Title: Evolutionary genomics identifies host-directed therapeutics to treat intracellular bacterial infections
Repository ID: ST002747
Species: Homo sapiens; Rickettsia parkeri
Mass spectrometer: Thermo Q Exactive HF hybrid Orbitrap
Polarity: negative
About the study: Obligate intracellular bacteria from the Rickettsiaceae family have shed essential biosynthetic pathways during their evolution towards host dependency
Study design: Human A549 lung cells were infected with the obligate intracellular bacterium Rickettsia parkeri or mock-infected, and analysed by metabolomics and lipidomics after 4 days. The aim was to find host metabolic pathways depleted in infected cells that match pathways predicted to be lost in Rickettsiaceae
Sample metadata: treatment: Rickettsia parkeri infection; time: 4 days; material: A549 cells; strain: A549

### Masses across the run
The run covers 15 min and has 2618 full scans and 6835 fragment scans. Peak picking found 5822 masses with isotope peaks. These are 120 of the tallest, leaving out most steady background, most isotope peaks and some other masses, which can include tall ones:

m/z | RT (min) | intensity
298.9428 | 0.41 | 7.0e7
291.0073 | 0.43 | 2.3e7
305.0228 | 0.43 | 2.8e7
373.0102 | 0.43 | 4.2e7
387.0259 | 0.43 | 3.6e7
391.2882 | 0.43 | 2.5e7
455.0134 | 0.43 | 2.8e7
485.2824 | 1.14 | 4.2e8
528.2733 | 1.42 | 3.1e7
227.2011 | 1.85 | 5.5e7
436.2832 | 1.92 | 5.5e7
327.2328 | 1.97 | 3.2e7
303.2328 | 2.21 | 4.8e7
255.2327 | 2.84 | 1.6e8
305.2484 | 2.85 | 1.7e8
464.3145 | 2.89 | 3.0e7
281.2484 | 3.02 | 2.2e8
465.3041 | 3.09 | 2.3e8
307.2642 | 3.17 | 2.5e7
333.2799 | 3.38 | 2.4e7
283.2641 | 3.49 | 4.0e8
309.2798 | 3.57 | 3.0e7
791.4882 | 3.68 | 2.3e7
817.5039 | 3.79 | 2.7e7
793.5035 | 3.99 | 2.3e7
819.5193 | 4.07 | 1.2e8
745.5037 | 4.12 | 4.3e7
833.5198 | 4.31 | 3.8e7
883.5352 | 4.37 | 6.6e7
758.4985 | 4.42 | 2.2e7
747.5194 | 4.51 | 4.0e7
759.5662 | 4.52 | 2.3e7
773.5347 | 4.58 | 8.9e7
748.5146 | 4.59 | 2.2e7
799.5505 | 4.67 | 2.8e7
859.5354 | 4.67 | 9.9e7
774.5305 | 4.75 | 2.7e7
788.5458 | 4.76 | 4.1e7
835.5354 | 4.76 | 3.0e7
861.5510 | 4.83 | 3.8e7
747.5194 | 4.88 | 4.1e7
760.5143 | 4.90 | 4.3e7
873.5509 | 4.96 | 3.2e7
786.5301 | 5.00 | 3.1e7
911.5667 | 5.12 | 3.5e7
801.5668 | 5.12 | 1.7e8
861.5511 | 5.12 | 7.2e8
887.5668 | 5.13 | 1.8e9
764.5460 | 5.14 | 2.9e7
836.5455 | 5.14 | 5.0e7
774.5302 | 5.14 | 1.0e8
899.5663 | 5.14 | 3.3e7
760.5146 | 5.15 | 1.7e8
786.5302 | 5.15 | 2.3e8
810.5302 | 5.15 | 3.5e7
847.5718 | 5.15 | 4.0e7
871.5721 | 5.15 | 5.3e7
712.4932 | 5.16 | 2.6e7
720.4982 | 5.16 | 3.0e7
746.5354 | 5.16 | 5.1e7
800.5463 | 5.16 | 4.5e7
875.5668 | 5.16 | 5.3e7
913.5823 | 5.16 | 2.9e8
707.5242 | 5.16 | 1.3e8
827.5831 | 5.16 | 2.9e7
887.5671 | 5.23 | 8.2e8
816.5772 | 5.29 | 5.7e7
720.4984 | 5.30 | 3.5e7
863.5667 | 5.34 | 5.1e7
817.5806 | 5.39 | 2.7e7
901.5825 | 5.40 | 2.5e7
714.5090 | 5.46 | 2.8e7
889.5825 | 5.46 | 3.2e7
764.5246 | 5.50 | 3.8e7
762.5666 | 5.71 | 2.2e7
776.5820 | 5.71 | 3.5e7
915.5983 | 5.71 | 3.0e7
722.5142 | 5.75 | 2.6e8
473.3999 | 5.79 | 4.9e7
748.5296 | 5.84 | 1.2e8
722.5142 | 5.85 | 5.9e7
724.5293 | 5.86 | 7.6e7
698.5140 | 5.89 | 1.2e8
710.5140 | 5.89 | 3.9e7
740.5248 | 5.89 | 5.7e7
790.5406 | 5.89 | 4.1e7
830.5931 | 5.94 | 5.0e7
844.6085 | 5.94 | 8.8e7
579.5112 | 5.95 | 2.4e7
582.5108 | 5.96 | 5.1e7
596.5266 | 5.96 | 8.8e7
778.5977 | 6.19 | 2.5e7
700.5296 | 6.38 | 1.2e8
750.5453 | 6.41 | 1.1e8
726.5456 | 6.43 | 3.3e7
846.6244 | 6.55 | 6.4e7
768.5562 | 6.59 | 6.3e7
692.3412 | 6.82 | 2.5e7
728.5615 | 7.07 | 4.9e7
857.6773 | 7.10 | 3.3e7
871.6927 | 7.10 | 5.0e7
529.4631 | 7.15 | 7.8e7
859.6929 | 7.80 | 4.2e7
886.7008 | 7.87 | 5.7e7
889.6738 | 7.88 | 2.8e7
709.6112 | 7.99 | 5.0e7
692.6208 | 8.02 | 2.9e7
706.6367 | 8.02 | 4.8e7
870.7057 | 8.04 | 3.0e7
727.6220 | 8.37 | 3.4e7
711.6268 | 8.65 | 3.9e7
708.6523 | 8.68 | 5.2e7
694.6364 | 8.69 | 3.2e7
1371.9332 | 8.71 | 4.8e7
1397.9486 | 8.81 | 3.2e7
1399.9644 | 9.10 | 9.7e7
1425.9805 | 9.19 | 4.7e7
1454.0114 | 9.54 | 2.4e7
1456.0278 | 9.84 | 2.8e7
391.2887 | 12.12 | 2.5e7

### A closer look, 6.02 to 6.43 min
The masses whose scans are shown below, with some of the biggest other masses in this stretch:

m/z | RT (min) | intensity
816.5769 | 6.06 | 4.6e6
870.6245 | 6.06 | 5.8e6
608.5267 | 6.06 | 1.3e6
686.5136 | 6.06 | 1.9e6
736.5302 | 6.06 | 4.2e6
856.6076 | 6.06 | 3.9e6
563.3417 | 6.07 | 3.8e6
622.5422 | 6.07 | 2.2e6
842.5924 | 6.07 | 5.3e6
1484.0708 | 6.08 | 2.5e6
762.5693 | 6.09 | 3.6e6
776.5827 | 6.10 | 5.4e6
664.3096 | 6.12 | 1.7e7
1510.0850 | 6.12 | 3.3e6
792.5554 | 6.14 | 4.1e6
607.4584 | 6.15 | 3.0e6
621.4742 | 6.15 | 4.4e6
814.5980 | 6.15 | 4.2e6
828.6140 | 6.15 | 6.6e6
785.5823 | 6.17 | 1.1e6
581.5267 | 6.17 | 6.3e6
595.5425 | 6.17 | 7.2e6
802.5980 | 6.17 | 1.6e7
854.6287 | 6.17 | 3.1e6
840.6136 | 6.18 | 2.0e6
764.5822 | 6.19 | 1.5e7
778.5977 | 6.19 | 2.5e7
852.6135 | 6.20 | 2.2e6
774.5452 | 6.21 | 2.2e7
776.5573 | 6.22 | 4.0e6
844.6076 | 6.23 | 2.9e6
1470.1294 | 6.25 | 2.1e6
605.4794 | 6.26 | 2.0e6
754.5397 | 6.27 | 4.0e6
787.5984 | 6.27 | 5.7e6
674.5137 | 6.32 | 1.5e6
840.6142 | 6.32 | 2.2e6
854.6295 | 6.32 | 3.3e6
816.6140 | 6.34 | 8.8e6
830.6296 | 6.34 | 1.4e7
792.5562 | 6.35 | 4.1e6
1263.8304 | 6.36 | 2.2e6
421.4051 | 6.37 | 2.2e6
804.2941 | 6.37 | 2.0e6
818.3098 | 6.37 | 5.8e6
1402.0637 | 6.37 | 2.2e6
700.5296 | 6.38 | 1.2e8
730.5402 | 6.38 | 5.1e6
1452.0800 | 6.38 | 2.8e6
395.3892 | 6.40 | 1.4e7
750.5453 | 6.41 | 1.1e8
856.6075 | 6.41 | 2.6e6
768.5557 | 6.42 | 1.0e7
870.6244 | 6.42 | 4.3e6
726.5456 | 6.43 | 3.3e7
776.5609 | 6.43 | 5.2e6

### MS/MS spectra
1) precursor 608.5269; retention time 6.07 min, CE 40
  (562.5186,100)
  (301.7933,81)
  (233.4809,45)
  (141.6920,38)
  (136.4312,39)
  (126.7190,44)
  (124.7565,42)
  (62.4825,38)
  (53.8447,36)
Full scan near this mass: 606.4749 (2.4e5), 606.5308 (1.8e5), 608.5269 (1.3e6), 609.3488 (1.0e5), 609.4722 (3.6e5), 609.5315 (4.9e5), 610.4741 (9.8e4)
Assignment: Tentative composition C37H70NO5-. This scan alone may not settle the call. Much of the strong signal is not assigned to this ion.

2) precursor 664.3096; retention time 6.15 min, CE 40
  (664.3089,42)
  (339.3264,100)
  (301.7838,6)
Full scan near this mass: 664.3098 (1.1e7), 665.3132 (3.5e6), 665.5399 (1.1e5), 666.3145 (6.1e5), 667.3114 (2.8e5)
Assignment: Candidate ion formulas, none certain: C30H51NO13P- 0.29.

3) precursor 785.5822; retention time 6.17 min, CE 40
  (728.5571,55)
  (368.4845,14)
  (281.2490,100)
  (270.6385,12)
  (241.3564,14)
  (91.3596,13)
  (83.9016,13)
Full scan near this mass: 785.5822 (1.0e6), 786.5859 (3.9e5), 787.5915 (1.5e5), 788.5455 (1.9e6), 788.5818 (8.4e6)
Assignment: Tentative composition C43H82N2O8P-.
Assigned peaks: 281.2490 = C18H33O2-; 728.5571 = C41H79NO7P- (loss of C2H3NO)

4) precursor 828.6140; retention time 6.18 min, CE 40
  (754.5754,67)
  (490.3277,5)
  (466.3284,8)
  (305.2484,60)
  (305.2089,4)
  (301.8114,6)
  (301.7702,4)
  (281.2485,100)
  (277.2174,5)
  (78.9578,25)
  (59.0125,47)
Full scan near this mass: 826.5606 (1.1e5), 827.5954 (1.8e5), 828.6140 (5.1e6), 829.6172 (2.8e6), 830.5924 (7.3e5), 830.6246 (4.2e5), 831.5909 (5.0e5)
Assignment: A weak lead: PC O-36:3, C44H84NO7P, [M+CH3COO]-.
Assigned peaks: 277.2174 = C18H29O2-; 281.2485 = C18H33O2-; 305.2484 = C20H33O2-; 466.3284 = C23H49NO6P-; 754.5754 = C43H81NO7P- (loss of C3H6O2)

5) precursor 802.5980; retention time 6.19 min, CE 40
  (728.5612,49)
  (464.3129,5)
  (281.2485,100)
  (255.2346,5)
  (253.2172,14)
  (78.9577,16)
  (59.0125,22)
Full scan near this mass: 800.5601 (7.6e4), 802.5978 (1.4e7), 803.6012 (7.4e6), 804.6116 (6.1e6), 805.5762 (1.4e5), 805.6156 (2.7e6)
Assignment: Likely the lipid PC O-34:2 (C42H82NO7P, [M+CH3COO]-).
Assigned peaks: 253.2172 = C16H29O2-; 281.2485 = C18H33O2-; 464.3129 = C23H47NO6P-; 728.5612 = C41H79NO7P- (loss of C3H6O2)

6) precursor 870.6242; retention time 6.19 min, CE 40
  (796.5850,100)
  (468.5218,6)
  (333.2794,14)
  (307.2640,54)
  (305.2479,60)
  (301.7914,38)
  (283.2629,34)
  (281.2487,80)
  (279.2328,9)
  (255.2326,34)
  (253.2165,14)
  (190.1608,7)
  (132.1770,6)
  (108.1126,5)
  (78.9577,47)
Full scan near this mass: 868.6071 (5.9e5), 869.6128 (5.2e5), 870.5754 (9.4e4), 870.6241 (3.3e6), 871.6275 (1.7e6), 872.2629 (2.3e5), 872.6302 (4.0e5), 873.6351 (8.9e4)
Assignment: [M+CH3COO]- of PC 38:3, C46H86NO8P (rule-based lipid annotation).
Assigned peaks: 190.1608 = C13H20N-; 253.2165 = C16H29O2-; 255.2326 = C16H31O2-; 279.2328 = C18H31O2-; 281.2487 = C18H33O2-; 283.2629 = C18H35O2-; 305.2479 = C20H33O2-; 307.2640 = C20H35O2-; 333.2794 = C22H37O2-; 796.5850 = C45H83NO8P- (loss of C3H6O2)

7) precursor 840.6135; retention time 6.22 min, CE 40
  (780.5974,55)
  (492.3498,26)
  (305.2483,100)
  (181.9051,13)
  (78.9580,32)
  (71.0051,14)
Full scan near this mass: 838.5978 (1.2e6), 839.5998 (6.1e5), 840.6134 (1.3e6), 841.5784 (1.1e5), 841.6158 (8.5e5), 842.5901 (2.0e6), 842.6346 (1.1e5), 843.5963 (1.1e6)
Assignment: C47H87NO9P-; most likely C46H86NO7P as [M+HCOO]-. No structure assigned. Likely class: Glycerophospholipids.
Assigned peaks: 78.9580 = O3P-; 305.2483 = C20H33O2-

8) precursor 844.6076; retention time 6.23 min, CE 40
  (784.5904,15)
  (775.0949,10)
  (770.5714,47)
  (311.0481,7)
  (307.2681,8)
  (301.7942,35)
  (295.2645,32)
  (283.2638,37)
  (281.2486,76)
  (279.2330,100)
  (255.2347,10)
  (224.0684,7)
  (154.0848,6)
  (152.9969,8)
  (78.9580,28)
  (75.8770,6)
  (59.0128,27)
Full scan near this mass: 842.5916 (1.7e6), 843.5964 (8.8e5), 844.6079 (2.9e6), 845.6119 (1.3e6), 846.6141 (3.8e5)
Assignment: [M+CH3COO]- of PC 36:2, C44H84NO8P (rule-based lipid annotation).
Assigned peaks: 78.9580 = O3P-; 224.0684 = C7H15NO5P-; 279.2330 = C18H31O2-; 281.2486 = C18H33O2-; 283.2638 = C18H35O2-; 295.2645 = C19H35O2-; 311.0481 = C17H12O4P-; 770.5714 = C43H81NO8P- (loss of C3H6O2)

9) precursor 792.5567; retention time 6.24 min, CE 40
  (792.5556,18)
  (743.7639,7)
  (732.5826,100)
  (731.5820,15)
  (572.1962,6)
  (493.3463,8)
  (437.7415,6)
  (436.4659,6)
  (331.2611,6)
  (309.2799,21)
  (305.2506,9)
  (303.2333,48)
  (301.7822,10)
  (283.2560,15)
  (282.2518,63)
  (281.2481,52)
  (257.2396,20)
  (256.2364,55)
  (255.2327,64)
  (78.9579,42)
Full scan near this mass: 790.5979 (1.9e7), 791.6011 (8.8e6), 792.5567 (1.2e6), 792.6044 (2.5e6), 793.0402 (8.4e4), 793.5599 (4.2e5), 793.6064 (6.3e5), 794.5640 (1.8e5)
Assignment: Tentative composition C45H79NO8P-. The spectrum may be mixed.

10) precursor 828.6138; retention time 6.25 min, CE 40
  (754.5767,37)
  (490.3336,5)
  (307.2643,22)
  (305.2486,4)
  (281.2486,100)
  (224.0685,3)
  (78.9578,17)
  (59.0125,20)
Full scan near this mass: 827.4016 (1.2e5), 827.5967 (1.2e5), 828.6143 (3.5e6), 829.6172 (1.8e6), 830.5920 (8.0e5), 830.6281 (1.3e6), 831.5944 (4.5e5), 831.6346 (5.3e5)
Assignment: C46H87NO9P-; most likely C44H84NO7P as [M+CH3COO]-. No structure assigned. Likely class: Glycerophospholipids.
Assigned peaks: 281.2486 = C18H33O2-; 307.2643 = C20H35O2-; 754.5767 = C43H81NO7P- (loss of C3H6O2)

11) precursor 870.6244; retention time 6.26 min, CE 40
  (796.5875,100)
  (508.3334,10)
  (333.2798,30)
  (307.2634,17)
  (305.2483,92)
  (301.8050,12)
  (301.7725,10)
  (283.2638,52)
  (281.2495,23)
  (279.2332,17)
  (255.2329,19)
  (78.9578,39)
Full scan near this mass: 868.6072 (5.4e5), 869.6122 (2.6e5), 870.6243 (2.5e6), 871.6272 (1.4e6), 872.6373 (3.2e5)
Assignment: phosphatidylcholine; PC 38:3; C46H86NO8P; [M+CH3COO]-.
Assigned peaks: 255.2329 = C16H31O2-; 279.2332 = C18H31O2-; 283.2638 = C18H35O2-; 305.2483 = C20H33O2-; 307.2634 = C20H35O2-; 333.2798 = C22H37O2-; 796.5875 = C45H83NO8P- (loss of C3H6O2)

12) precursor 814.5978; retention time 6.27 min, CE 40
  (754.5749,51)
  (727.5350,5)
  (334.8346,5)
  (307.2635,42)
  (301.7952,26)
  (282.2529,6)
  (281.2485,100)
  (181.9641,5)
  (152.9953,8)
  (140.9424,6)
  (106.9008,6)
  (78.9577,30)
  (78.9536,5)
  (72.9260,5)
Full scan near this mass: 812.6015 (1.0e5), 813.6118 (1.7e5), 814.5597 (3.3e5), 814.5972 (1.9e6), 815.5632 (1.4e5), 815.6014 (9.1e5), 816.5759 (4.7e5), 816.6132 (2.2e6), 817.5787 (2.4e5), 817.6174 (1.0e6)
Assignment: Appears at about the same time as scan 4, and together they fit one molecule, C44H84NO7P, as [M+CH3COO]- there and [M+HCOO]- here. The ion is then C45H85NO9P-.
Assigned peaks: 152.9953 = C3H6O5P-; 281.2485 = C18H33O2-; 307.2635 = C20H35O2-; 754.5749 = C43H81NO7P- (loss of C2H4O2)

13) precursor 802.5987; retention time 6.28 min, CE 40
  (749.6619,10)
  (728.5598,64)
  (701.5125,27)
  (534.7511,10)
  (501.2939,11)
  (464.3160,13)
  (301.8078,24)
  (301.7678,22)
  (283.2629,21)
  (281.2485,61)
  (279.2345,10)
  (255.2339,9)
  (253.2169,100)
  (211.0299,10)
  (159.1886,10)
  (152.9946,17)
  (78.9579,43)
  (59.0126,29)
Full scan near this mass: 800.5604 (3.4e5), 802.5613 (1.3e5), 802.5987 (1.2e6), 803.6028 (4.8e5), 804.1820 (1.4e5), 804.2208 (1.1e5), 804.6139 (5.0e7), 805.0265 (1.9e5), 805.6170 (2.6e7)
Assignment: The ion is C44H85NO9P-. Likely class: Glycerophospholipids.
Assigned peaks: 253.2169 = C16H29O2-; 281.2485 = C18H33O2-; 283.2629 = C18H35O2-; 701.5125 = C39H74O8P-; 728.5598 = C41H79NO7P- (loss of C3H6O2)

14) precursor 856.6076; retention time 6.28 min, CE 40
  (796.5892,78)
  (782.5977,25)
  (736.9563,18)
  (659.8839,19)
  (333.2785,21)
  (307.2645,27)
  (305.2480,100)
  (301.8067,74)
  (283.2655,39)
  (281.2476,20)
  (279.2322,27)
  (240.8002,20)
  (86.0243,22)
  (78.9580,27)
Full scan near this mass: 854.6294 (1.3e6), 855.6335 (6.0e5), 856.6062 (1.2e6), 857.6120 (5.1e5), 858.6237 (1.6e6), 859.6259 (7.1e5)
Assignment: Elutes with scan 6, and together they fit one molecule, C46H86NO8P, as [M+CH3COO]- there and [M+HCOO]- here. phosphatidylcholine; PC 38:3; C46H86NO8P; [M+HCOO]-. Sum composition; the individual chains are not resolved.
Assigned peaks: 78.9580 = O3P-; 86.0243 = C3H4NO2-; 279.2322 = C18H31O2-; 281.2476 = C18H33O2-; 305.2480 = C20H33O2-; 307.2645 = C20H35O2-; 333.2785 = C22H37O2-

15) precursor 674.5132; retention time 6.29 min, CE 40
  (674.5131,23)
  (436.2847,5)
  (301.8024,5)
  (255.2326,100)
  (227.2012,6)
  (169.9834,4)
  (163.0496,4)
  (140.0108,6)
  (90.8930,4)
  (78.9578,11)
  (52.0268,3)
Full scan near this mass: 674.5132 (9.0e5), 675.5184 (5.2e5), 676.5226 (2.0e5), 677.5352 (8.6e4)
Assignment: C37H73NO7P-; most likely C37H74NO7P as [M-H]-. No structure assigned. Likely class: Glycerophospholipids.
Assigned peaks: 140.0108 = C2H7NO4P-; 227.2012 = C14H27O2-; 255.2326 = C16H31O2-; 674.5131 = C37H73NO7P- (precursor)

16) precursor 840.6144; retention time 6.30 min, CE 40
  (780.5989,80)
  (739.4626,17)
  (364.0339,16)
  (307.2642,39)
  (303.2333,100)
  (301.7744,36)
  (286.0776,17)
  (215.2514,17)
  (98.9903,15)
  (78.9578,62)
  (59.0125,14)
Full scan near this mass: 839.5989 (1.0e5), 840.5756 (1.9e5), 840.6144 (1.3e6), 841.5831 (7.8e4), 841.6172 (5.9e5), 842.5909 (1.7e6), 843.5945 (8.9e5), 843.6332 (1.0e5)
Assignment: A weak lead: PC O-38:4, C46H86NO7P, [M+HCOO]-.

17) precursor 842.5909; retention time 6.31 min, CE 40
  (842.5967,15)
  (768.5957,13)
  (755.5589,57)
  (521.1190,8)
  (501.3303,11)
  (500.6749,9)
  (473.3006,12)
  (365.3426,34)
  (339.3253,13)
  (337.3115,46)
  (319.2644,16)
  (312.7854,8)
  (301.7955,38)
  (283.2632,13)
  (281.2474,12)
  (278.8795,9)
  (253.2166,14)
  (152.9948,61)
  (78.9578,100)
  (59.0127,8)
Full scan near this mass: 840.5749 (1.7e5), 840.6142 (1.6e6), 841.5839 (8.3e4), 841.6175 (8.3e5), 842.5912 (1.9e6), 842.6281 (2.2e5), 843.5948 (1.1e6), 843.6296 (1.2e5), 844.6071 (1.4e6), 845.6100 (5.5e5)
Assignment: [M-H]- of PS 40:2, C46H86NO10P (rule-based lipid annotation).
Assigned peaks: 152.9948 = C3H6O5P-; 253.2166 = C16H29O2-; 281.2474 = C18H33O2-; 283.2632 = C18H35O2-; 319.2644 = C21H35O2-; 337.3115 = C22H41O2-; 365.3426 = C24H45O2-; 755.5589 = C43H80O8P- (loss of C3H5NO2); 842.5967 = C46H85NO10P- (precursor)

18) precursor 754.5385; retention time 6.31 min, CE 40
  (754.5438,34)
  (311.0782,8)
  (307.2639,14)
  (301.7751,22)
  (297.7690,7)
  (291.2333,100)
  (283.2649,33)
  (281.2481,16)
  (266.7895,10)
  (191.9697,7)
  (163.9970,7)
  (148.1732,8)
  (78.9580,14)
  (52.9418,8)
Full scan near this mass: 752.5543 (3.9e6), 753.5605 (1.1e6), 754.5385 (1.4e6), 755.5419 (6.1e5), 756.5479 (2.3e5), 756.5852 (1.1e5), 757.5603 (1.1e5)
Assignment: C42H77NO8P-; most likely C42H78NO8P as [M-H]-. No structure assigned. Likely class: Glycerophospholipids.
Assigned peaks: 78.9580 = O3P-; 191.9697 = C4H3NO6P-; 281.2481 = C18H33O2-; 283.2649 = C18H35O2-; 291.2333 = C19H31O2-; 307.2639 = C20H35O2-; 754.5438 = C42H77NO8P- (precursor)

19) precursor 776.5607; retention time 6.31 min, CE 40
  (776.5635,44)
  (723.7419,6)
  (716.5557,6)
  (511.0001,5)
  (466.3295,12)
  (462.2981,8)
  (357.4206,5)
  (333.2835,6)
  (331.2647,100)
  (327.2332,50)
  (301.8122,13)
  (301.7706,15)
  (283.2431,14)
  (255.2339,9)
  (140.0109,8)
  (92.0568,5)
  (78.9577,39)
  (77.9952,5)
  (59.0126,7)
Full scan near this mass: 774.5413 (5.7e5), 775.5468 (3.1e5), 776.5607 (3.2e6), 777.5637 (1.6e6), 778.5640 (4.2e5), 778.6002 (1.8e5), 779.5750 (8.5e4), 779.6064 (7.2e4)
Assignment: C45H79NO7P-; most likely C45H80NO7P as [M-H]-. No structure assigned. Likely class: Glycerophospholipids.
Assigned peaks: 140.0109 = C2H7NO4P-; 283.2431 = C21H31-; 327.2332 = C22H31O2-; 331.2647 = C22H35O2-; 462.2981 = C23H45NO6P-; 466.3295 = C23H49NO6P-; 776.5635 = C45H79NO7P- (precursor)

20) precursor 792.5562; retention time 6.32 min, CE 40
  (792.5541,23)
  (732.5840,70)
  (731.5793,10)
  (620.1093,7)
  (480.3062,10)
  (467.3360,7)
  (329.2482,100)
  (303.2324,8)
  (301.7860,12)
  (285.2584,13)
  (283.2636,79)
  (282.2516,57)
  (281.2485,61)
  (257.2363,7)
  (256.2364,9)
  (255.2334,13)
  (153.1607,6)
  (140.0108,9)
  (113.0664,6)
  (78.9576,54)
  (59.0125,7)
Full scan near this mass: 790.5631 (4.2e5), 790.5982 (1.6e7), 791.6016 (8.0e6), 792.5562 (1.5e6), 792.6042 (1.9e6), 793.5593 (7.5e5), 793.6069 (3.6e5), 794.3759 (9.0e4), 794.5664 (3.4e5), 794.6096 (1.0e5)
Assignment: C45H79NO8P-; most likely C45H80NO8P as [M-H]-. No structure assigned. Likely class: Glycerophospholipids.
Assigned peaks: 140.0108 = C2H7NO4P-; 255.2334 = C16H31O2-; 281.2485 = C18H33O2-; 283.2636 = C18H35O2-; 285.2584 = C21H33-; 303.2324 = C20H31O2-; 329.2482 = C22H33O2-; 792.5541 = C45H79NO8P- (precursor)

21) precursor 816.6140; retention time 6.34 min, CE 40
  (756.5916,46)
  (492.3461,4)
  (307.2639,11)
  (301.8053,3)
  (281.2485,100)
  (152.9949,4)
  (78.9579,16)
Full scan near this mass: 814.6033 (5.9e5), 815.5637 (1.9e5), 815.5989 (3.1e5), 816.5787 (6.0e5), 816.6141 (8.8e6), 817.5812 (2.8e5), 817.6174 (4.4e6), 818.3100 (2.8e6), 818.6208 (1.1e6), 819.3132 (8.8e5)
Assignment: Tentative composition C45H87NO9P-.
Assigned peaks: 281.2485 = C18H33O2-; 307.2639 = C20H35O2-; 492.3461 = C25H51NO6P-; 756.5916 = C43H83NO7P- (loss of C2H4O2)

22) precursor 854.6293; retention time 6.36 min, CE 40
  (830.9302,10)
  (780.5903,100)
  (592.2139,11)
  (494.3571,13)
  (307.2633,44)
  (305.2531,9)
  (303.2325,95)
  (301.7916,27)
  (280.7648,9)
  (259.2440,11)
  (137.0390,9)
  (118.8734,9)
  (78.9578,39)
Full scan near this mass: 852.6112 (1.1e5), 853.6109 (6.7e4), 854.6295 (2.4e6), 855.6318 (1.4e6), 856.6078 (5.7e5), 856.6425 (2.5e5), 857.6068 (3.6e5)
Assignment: Appears at about the same time as scan 16, and together they fit one molecule, C46H86NO7P, as [M+HCOO]- there and [M+CH3COO]- here. That would make the ion C48H89NO9P-.
Assigned peaks: 303.2325 = C20H31O2-; 307.2633 = C20H35O2-; 780.5903 = C45H83NO7P- (loss of C3H6O2)

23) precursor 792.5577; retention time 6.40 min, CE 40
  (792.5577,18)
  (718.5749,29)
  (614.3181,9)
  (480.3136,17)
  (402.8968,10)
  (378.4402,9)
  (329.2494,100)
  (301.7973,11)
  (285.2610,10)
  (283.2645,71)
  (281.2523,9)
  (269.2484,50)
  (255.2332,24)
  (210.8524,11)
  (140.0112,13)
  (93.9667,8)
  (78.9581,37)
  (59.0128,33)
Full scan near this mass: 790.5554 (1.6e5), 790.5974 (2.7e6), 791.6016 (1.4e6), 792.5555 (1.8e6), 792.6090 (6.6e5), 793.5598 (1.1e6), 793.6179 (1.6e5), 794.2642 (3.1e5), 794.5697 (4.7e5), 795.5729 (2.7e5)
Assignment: phosphatidylethanolamine; PE 18:0_22:5; C45H80NO8P; [M-H]-.
Assigned peaks: 59.0128 = C2H3O2-; 78.9581 = O3P-; 140.0112 = C2H7NO4P-; 255.2332 = C16H31O2-; 269.2484 = C17H33O2-; 283.2645 = C18H35O2-; 792.5577 = C45H79NO8P- (precursor)

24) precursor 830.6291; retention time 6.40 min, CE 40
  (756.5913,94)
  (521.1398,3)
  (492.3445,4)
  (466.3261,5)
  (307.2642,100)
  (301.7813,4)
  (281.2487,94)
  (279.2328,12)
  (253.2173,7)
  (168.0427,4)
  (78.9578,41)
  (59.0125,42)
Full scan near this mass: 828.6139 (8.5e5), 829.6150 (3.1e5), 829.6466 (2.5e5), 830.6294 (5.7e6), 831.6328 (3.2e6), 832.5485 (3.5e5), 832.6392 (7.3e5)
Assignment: C46H89NO9P-; most likely C44H86NO7P as [M+CH3COO]-. No structure assigned. Likely class: Glycerophospholipids.
Assigned peaks: 168.0427 = C4H11NO4P-; 253.2173 = C16H29O2-; 279.2328 = C18H31O2-; 281.2487 = C18H33O2-; 307.2642 = C20H35O2-; 756.5913 = C43H83NO7P- (loss of C3H6O2)

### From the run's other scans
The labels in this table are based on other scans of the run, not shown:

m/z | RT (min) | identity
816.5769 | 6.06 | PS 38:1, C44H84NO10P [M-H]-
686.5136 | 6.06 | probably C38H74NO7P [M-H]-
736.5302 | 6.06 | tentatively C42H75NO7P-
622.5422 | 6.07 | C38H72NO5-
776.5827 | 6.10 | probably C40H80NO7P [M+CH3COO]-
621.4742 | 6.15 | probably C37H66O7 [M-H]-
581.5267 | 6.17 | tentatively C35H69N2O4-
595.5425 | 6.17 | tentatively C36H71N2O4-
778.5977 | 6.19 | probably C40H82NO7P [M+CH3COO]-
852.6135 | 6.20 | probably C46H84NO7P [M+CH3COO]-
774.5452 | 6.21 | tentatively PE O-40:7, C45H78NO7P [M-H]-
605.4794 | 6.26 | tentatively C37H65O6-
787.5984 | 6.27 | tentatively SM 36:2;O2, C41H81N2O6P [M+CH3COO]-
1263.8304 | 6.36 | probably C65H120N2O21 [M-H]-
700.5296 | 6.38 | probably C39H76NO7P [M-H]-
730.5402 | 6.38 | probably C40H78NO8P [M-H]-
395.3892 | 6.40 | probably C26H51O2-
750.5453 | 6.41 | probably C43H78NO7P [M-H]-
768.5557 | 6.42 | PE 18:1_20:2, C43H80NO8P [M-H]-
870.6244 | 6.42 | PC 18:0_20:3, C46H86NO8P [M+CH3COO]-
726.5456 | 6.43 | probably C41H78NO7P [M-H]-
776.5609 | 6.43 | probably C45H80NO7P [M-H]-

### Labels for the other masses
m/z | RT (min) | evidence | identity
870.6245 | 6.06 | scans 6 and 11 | PC 38:3, C46H86NO8P [M+CH3COO]-
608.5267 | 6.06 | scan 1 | tentatively C37H70NO5- (the spectrum may be mixed)
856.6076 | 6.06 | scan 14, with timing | probably [M+HCOO]- of the molecule that gives 870.6245 (PC 38:3)
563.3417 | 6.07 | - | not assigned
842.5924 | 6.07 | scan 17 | PS 40:2, C46H86NO10P [M-H]-
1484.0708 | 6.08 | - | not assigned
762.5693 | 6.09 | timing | probably [M+HCOO]- of the molecule that gives 776.5827 (C40H80NO7P)
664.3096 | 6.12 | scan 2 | not assigned
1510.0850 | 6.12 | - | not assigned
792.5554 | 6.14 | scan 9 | tentatively C45H79NO8P- (the spectrum may be mixed)
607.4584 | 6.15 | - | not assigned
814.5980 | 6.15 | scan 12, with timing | probably [M+HCOO]- of the molecule that gives 828.6140 (tentatively PC O-36:3)
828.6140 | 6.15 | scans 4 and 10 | tentatively PC O-36:3, C44H84NO7P [M+CH3COO]-
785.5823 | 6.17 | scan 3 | tentatively C43H82N2O8P-
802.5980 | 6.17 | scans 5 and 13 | likely PC O-34:2, C42H82NO7P [M+CH3COO]-
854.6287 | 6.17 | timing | probably [M+CH3COO]- of the molecule that gives 840.6136 (C46H86NO7P)
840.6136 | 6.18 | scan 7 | probably C46H86NO7P [M+HCOO]-
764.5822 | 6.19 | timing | probably [M+HCOO]- of the molecule that gives 778.5977 (C40H82NO7P)
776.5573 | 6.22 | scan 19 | probably C45H80NO7P [M-H]-
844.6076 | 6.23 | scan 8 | PC 36:2, C44H84NO8P [M+CH3COO]-
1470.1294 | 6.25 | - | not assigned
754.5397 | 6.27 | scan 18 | probably C42H78NO8P [M-H]-
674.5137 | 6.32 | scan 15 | probably C37H74NO7P [M-H]-
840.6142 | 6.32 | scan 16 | tentatively PC O-38:4, C46H86NO7P [M+HCOO]-
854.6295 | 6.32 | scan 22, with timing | probably [M+CH3COO]- of the molecule that gives 840.6142 (tentatively PC O-38:4)
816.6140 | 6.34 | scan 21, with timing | probably [M+HCOO]- of the molecule that gives 830.6296 (C44H86NO7P)
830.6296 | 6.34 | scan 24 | probably C44H86NO7P [M+CH3COO]-
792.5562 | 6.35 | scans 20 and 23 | PE 18:0_22:5, C45H80NO8P [M-H]-
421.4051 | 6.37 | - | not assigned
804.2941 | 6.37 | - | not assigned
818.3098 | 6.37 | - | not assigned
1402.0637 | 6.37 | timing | probably [2M-H]- of the molecule that gives 700.5296 (C39H76NO7P)
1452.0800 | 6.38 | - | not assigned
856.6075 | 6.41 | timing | probably [M+HCOO]- of the molecule that gives 870.6244 (PC 18:0_20:3)

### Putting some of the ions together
- At 6.06 min, 2 masses probably come from one molecule, PC 38:3 (C46H86NO8P): 870.6245 [M+CH3COO]- and 856.6076 [M+HCOO]-.
- At 6.10 min, 2 masses probably come from one molecule, C40H80NO7P: 776.5827 [M+CH3COO]- and 762.5693 [M+HCOO]-.
- At 6.15 min, 2 masses probably come from one molecule, tentatively PC O-36:3 (C44H84NO7P): 828.6140 [M+CH3COO]- and 814.5980 [M+HCOO]-.
- At 6.18 min, 2 masses probably come from one molecule, C46H86NO7P: 840.6136 [M+HCOO]- and 854.6287 [M+CH3COO]-.
- At 6.19 min, 2 masses probably come from one molecule, C40H82NO7P: 778.5977 [M+CH3COO]- and 764.5822 [M+HCOO]-.
- At 6.32 min, 2 masses probably come from one molecule, tentatively PC O-38:4 (C46H86NO7P): 840.6142 [M+HCOO]- and 854.6295 [M+CH3COO]-.
- At 6.34 min, 2 masses probably come from one molecule, C44H86NO7P: 830.6296 [M+CH3COO]- and 816.6140 [M+HCOO]-.
- At 6.38 min, 2 masses probably come from one molecule, C39H76NO7P: 700.5296 [M-H]- and 1402.0637 [2M-H]-.
- At 6.42 min, 2 masses probably come from one molecule, PC 18:0_20:3 (C46H86NO8P): 870.6244 [M+CH3COO]- and 856.6075 [M+HCOO]-.